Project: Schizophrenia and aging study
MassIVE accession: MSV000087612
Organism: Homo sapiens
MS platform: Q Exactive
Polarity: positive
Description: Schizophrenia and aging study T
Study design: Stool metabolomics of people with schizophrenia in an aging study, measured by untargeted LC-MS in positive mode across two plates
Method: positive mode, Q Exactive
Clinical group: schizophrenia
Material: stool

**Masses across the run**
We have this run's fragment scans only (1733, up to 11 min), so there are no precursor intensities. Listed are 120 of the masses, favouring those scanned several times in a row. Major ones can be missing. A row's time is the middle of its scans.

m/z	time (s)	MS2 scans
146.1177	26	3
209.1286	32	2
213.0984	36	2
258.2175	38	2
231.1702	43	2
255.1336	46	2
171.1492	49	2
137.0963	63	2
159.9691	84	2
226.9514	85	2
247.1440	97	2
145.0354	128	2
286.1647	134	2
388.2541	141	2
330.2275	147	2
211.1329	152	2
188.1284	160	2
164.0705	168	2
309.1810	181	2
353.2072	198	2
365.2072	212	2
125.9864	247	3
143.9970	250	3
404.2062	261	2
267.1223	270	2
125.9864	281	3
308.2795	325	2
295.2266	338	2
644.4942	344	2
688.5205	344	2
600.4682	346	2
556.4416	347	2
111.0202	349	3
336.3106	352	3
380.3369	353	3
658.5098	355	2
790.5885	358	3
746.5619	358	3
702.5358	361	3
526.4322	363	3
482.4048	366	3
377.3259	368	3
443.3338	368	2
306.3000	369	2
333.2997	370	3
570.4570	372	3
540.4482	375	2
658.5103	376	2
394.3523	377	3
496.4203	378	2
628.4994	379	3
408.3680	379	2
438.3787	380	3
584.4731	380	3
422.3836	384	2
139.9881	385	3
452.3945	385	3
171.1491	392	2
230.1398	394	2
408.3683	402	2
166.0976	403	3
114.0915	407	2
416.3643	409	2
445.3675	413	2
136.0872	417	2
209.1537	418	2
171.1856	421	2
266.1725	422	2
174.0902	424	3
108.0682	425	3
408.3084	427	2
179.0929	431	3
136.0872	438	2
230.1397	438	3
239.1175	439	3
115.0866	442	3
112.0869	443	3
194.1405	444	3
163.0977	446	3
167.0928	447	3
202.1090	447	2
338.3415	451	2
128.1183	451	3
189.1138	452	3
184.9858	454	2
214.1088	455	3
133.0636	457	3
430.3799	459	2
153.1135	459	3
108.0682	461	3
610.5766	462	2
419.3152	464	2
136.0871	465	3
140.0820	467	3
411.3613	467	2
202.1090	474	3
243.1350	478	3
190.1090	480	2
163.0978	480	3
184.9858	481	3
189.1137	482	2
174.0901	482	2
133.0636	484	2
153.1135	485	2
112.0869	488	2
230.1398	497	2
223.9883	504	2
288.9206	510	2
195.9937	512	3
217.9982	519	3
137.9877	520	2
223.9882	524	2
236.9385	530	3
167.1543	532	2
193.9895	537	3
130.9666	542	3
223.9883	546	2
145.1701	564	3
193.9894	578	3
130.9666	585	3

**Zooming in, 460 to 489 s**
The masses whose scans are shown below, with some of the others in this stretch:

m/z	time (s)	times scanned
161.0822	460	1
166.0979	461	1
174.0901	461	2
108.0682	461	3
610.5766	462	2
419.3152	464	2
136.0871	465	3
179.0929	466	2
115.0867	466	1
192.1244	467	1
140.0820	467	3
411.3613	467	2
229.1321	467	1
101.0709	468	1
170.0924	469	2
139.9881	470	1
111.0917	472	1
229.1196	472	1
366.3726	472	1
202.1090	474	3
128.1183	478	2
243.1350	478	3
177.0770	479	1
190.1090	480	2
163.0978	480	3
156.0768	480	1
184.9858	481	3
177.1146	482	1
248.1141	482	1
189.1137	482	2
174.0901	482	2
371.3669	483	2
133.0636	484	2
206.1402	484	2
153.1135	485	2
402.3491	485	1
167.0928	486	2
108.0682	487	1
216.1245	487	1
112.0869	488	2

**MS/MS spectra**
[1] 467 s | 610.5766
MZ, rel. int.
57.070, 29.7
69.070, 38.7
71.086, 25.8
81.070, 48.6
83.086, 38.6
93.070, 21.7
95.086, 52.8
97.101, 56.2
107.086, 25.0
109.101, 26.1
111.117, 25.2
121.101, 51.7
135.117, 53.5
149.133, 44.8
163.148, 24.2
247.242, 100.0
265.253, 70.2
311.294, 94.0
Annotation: Tentatively 2-[(Z)-octadec-9-enoyl]oxyethyl octadecanoate, CCCCCCCCC=CCCCCCCCC(=O)OCCOC(=O)CCCCCCCCCCCCCCCCC or a related isomer (C38H72O4, [M+NH4]+). Confidence 0.52.
Fragment ions:
57.070: C4H9+
69.070: C5H9+
71.086: C5H11+
81.070: C6H9+
83.086: C6H11+
93.070: C7H9+
95.086: C7H11+
97.101: C7H13+
107.086: C8H11+
109.101: C8H13+
111.117: C8H15+
121.101: C9H13+
135.117: C10H15+
149.133: C11H17+
163.148: C12H19+
247.242: C18H31+
265.253: C18H33O+
311.294: C20H39O2+

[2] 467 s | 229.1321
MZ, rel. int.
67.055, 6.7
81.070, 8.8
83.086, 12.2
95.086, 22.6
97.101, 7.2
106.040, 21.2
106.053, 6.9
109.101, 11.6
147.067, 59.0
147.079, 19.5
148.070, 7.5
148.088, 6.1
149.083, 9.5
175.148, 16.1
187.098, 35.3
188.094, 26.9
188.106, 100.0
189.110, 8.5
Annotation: By mass alone: 109.101 C8H13+, 97.101 C7H13+, 95.086 C7H11+, 83.086 C6H11+, 81.070 C6H9+, 67.055 C5H7+.

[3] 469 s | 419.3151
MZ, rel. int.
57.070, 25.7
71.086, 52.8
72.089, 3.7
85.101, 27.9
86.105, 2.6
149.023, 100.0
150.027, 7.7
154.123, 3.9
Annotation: Candidate ion formulas, none certain: C26H43O4+ 0.73. The first would be C26H42O4 as [M+H]+. If C26H43O4+: fragments: 149.023 C8H5O3+, 85.101 C6H13+, 71.086 C5H11+, 57.070 C4H9+.

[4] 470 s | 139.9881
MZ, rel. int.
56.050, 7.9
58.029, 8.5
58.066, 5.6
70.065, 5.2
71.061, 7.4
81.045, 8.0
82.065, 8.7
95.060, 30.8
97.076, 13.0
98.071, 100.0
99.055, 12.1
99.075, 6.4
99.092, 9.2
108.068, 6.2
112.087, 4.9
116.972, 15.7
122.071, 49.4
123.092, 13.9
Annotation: No annotation.

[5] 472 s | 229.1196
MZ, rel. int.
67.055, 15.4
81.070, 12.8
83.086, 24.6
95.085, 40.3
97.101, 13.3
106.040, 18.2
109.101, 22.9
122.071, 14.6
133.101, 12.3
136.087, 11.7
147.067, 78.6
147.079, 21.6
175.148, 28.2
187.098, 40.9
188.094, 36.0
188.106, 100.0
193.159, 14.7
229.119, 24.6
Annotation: Ion formula probably C11H13N6+. The call may need more than this one scan. Confidence 0.68.
Fragment ions:
67.055: C5H7+ (C6H6N6 lost)
81.070: C6H9+ (C5H4N6 lost)
95.085: C7H11+ (C4H2N6 lost)
106.040: C5H4N3+ (C6H9N3 lost)
122.071: C6H8N3+ (C5H5N3 lost)
136.087: C7H10N3+ (C4H3N3 lost)
147.067: C7H7N4+ (C4H6N2 lost)
147.079: C8H9N3+•
187.098: C10H11N4+ (CH2N2 lost)
188.094: C9H10N5+ (C2H3N lost)
188.106: C10H12N4+•
229.119: precursor

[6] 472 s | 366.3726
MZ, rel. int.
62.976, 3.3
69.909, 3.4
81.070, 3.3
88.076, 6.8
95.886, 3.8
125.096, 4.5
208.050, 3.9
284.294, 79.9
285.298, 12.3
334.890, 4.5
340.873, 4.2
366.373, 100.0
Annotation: Likely N-cyclohexyloctadecanamide, CCCCCCCCCCCCCCCCCC(=O)NC1CCCCC1 or a close isomer (C24H47NO, [M+H]+). Confidence 0.76.
Fragment ions:
81.070: C6H9+
88.076: C4H10NO+
125.096: C8H13O+
284.294: C18H38NO+ (C6H10 lost)
366.373: precursor

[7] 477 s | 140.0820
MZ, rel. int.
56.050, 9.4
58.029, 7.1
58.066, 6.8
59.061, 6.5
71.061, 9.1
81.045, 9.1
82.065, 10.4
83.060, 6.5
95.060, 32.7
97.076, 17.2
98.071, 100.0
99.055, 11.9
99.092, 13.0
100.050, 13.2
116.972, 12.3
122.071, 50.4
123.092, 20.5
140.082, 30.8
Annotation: Likely formula C6H9N3O ([M+H]+, ion C6H10N3O+). Confidence 0.84.
Fragment ions:
56.050: C3H6N+ (C3H4N2O lost)
58.029: C2H4NO+ (C4H6N2 lost)
58.066: C3H8N+ (C3H2N2O lost)
59.061: C2H7N2+ (C4H3NO lost)
71.061: C3H7N2+ (C3H3NO lost)
81.045: C4H5N2+ (C2H5NO lost)
82.065: C5H8N+ (CH2N2O lost)
83.060: C4H7N2+ (C2H3NO lost)
95.060: C5H7N2+ (CH3NO lost)
97.076: C5H9N2+ (HNCO lost)
98.071: C4H8N3+ (C2H2O lost)
99.055: C4H7N2O+ (C2H3N lost)
100.050: C3H6N3O+ (C3H4 lost)
122.071: C6H8N3+ (H2O lost)
140.082: precursor

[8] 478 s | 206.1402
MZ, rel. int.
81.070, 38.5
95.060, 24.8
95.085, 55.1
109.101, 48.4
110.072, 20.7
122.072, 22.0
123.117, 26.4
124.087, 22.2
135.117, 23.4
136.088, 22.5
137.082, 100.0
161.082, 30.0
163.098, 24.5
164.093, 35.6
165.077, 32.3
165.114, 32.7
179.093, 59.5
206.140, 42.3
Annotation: Ion formula probably C10H16N5+. Confidence 0.53.
Fragment ions:
81.070: C6H9+ (C4H7N5 lost)
95.060: C5H7N2+ (C5H9N3 lost)
95.085: C7H11+ (C3H5N5 lost)
110.072: C5H8N3+ (C5H8N2 lost)
122.072: C6H8N3+ (C4H8N2 lost)
124.087: C6H10N3+ (C4H6N2 lost)
136.088: C7H10N3+ (C3H6N2 lost)
137.082: C6H9N4+ (C4H7N lost)
161.082: C8H9N4+ (C2H7N lost)
163.098: C8H11N4+ (C2H5N lost)
164.093: C7H10N5+ (C3H6 lost)
165.114: C8H13N4+ (C2H3N lost)
206.140: precursor

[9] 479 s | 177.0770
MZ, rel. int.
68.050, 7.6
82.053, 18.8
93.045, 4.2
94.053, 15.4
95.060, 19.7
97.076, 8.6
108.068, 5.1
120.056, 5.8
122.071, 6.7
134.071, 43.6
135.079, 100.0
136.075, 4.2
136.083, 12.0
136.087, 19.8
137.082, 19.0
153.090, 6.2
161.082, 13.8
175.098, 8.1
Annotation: Ion formula probably C8H9N4O+. Confidence 0.85.
Fragment ions:
68.050: C4H6N+ (C4H3N3O lost)
93.045: C5H5N2+ (C3H4N2O lost)
94.053: C5H6N2+•
95.060: C5H7N2+ (C3H2N2O lost)
120.056: C6H6N3+ (C2H3NO lost)
122.071: C6H8N3+ (C2HNO lost)
134.071: C7H8N3+ (HNCO lost)
135.079: C7H9N3+•

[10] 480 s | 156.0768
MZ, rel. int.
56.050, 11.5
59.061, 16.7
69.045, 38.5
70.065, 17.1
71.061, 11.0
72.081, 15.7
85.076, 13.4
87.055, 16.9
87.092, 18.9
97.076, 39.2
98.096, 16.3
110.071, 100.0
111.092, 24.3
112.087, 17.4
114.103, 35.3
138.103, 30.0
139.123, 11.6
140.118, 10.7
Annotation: Tentatively histidine, NC(Cc1c[nH]cn1)C(=O)O (C6H9N3O2, [M+H]+). Confidence 0.62.
Fragment ions:
56.050: C3H6N+ (C3H4N2O2 lost)
59.061: C2H7N2+ (C4H3NO2 lost)
69.045: C3H5N2+ (C3H5NO2 lost)
70.065: C4H8N+ (C2H2N2O2 lost)
71.061: C3H7N2+ (C3H3NO2 lost)
72.081: C4H10N+ (C2N2O2 lost)
85.076: C4H9N2+ (C2HNO2 lost)
87.055: C3H7N2O+ (C3H3NO lost)
97.076: C5H9N2+ (CHNO2 lost)
110.071: C5H8N3+ (CH2O2 lost)
112.087: C5H10N3+ (CO2 lost)
Ranked candidates for C6H9N3O2 [M+H]+:
histidine, NC(Cc1c[nH]cn1)C(=O)O 0.62
other 0.38

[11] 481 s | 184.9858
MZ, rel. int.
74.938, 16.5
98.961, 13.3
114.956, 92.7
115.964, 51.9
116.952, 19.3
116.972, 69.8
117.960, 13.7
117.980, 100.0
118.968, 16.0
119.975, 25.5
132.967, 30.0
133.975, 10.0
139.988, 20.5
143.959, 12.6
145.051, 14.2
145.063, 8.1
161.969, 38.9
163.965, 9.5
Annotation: Likely inorganic or metal-containing ion. Confidence 0.80.

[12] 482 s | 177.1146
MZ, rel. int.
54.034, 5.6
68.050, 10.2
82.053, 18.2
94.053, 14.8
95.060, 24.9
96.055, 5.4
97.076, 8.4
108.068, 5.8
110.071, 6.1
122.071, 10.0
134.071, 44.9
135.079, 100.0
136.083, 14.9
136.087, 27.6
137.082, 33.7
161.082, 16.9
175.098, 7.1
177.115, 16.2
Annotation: By mass alone: 161.082 C8H9N4+, 137.082 C6H9N4+, 136.087 C7H10N3+, 134.071 C7H8N3+, 122.071 C6H8N3+, 110.071 C5H8N3+, 97.076 C5H9N2+, 96.055 C4H6N3+, 95.060 C5H7N2+, 68.050 C4H6N+, 54.034 C3H4N+.

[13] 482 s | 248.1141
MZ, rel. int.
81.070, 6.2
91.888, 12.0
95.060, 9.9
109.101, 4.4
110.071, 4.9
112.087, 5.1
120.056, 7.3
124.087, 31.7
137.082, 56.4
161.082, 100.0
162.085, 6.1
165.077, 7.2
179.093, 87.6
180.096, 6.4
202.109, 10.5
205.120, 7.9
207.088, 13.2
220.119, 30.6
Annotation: Ion formula probably C11H14N5O2+. Confidence 0.61.
Fragment ions:
81.070: C6H9+ (C5H5N5O2 lost)
95.060: C5H7N2+ (C6H7N3O2 lost)
109.101: C8H13+ (C3HN5O2 lost)
110.071: C5H8N3+ (C6H6N2O2 lost)
112.087: C5H10N3+ (C6H4N2O2 lost)
120.056: C6H6N3+ (C5H8N2O2 lost)
124.087: C6H10N3+ (C5H4N2O2 lost)
137.082: C6H9N4+ (C5H5NO2 lost)
161.082: C8H9N4+ (C3H5NO2 lost)
165.077: C7H9N4O+ (C4H5NO lost)
179.093: C8H11N4O+ (C3H3NO lost)
202.109: C10H12N5+ (CH2O2 lost)
207.088: C9H11N4O2+ (C2H3N lost)
220.119: C10H14N5O+ (CO lost)

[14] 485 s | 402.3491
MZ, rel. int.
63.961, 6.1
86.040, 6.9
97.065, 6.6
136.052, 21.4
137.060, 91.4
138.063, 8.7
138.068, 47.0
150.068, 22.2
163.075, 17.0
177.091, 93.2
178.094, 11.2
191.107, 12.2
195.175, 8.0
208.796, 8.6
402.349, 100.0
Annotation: By mass alone: 137.060 C8H9O2+, 97.065 C6H9O+. Candidate ion formulas, none certain: C23H49NO2P+ 0.10.

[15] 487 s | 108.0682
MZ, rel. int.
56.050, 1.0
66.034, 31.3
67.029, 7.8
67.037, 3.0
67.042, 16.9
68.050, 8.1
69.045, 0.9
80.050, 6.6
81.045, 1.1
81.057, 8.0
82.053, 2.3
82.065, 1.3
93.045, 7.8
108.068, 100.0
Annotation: Precursor loses HCN to 81.057. By mass alone: 93.045 C5H5N2+, 80.050 C5H6N+, 68.050 C4H6N+, 67.029 C3H3N2+, 66.034 C4H4N+.

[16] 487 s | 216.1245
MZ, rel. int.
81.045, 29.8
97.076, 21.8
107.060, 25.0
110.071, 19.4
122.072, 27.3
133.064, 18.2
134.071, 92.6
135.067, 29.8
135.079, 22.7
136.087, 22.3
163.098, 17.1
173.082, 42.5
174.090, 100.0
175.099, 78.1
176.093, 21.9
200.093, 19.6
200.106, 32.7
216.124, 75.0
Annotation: Ion formula probably C11H14N5+. This ion alone may not settle the call. Confidence 0.89.
Fragment ions:
81.045: C4H5N2+ (C7H9N3 lost)
97.076: C5H9N2+ (C6H5N3 lost)
107.060: C6H7N2+ (C5H7N3 lost)
110.071: C5H8N3+ (C6H6N2 lost)
122.072: C6H8N3+ (C5H6N2 lost)
133.064: C7H7N3+•
134.071: C7H8N3+ (C4H6N2 lost)
135.067: C6H7N4+ (C5H7N lost)
135.079: C7H9N3+•
136.087: C7H10N3+ (C4H4N2 lost)
163.098: C8H11N4+ (C3H3N lost)
173.082: C9H9N4+ (C2H5N lost)
174.090: C9H10N4+•
175.099: C9H11N4+ (C2H3N lost)
200.093: C10H10N5+ (CH4 lost)
200.106: C11H12N4+•
216.124: precursor

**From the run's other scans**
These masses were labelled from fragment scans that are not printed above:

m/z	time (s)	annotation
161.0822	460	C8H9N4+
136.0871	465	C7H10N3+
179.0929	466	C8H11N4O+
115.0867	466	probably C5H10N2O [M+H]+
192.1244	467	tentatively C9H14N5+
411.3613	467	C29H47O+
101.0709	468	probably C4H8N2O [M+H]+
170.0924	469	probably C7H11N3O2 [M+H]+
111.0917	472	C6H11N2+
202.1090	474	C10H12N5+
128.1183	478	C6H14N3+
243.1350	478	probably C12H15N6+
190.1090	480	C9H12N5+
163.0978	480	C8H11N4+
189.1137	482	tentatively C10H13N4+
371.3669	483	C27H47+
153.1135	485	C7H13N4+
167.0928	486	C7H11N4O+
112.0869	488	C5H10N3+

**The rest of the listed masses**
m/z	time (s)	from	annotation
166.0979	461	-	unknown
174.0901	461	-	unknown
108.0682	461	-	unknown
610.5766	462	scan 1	tentatively 2-[(Z)-octadec-9-enoyl]oxyethyl octadecanoate or an isomer, C38H72O4 [M+NH4]+, usually a lab contaminant
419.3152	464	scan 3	unknown
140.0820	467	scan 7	probably C6H9N3O [M+H]+
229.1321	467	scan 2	unknown
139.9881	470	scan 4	unknown
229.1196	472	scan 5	tentatively C11H13N6+
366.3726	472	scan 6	likely N-cyclohexyloctadecanamide or an isomer, C24H47NO [M+H]+, usually a lab contaminant
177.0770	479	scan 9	tentatively C8H9N4O+
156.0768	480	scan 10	tentatively histidine, C6H9N3O2 [M+H]+
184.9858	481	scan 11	probably an inorganic or metal-containing ion
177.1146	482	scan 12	unknown
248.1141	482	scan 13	tentatively C11H14N5O2+
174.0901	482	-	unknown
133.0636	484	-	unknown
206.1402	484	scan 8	tentatively C10H16N5+
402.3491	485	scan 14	unknown
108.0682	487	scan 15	unknown
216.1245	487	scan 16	tentatively C11H14N5+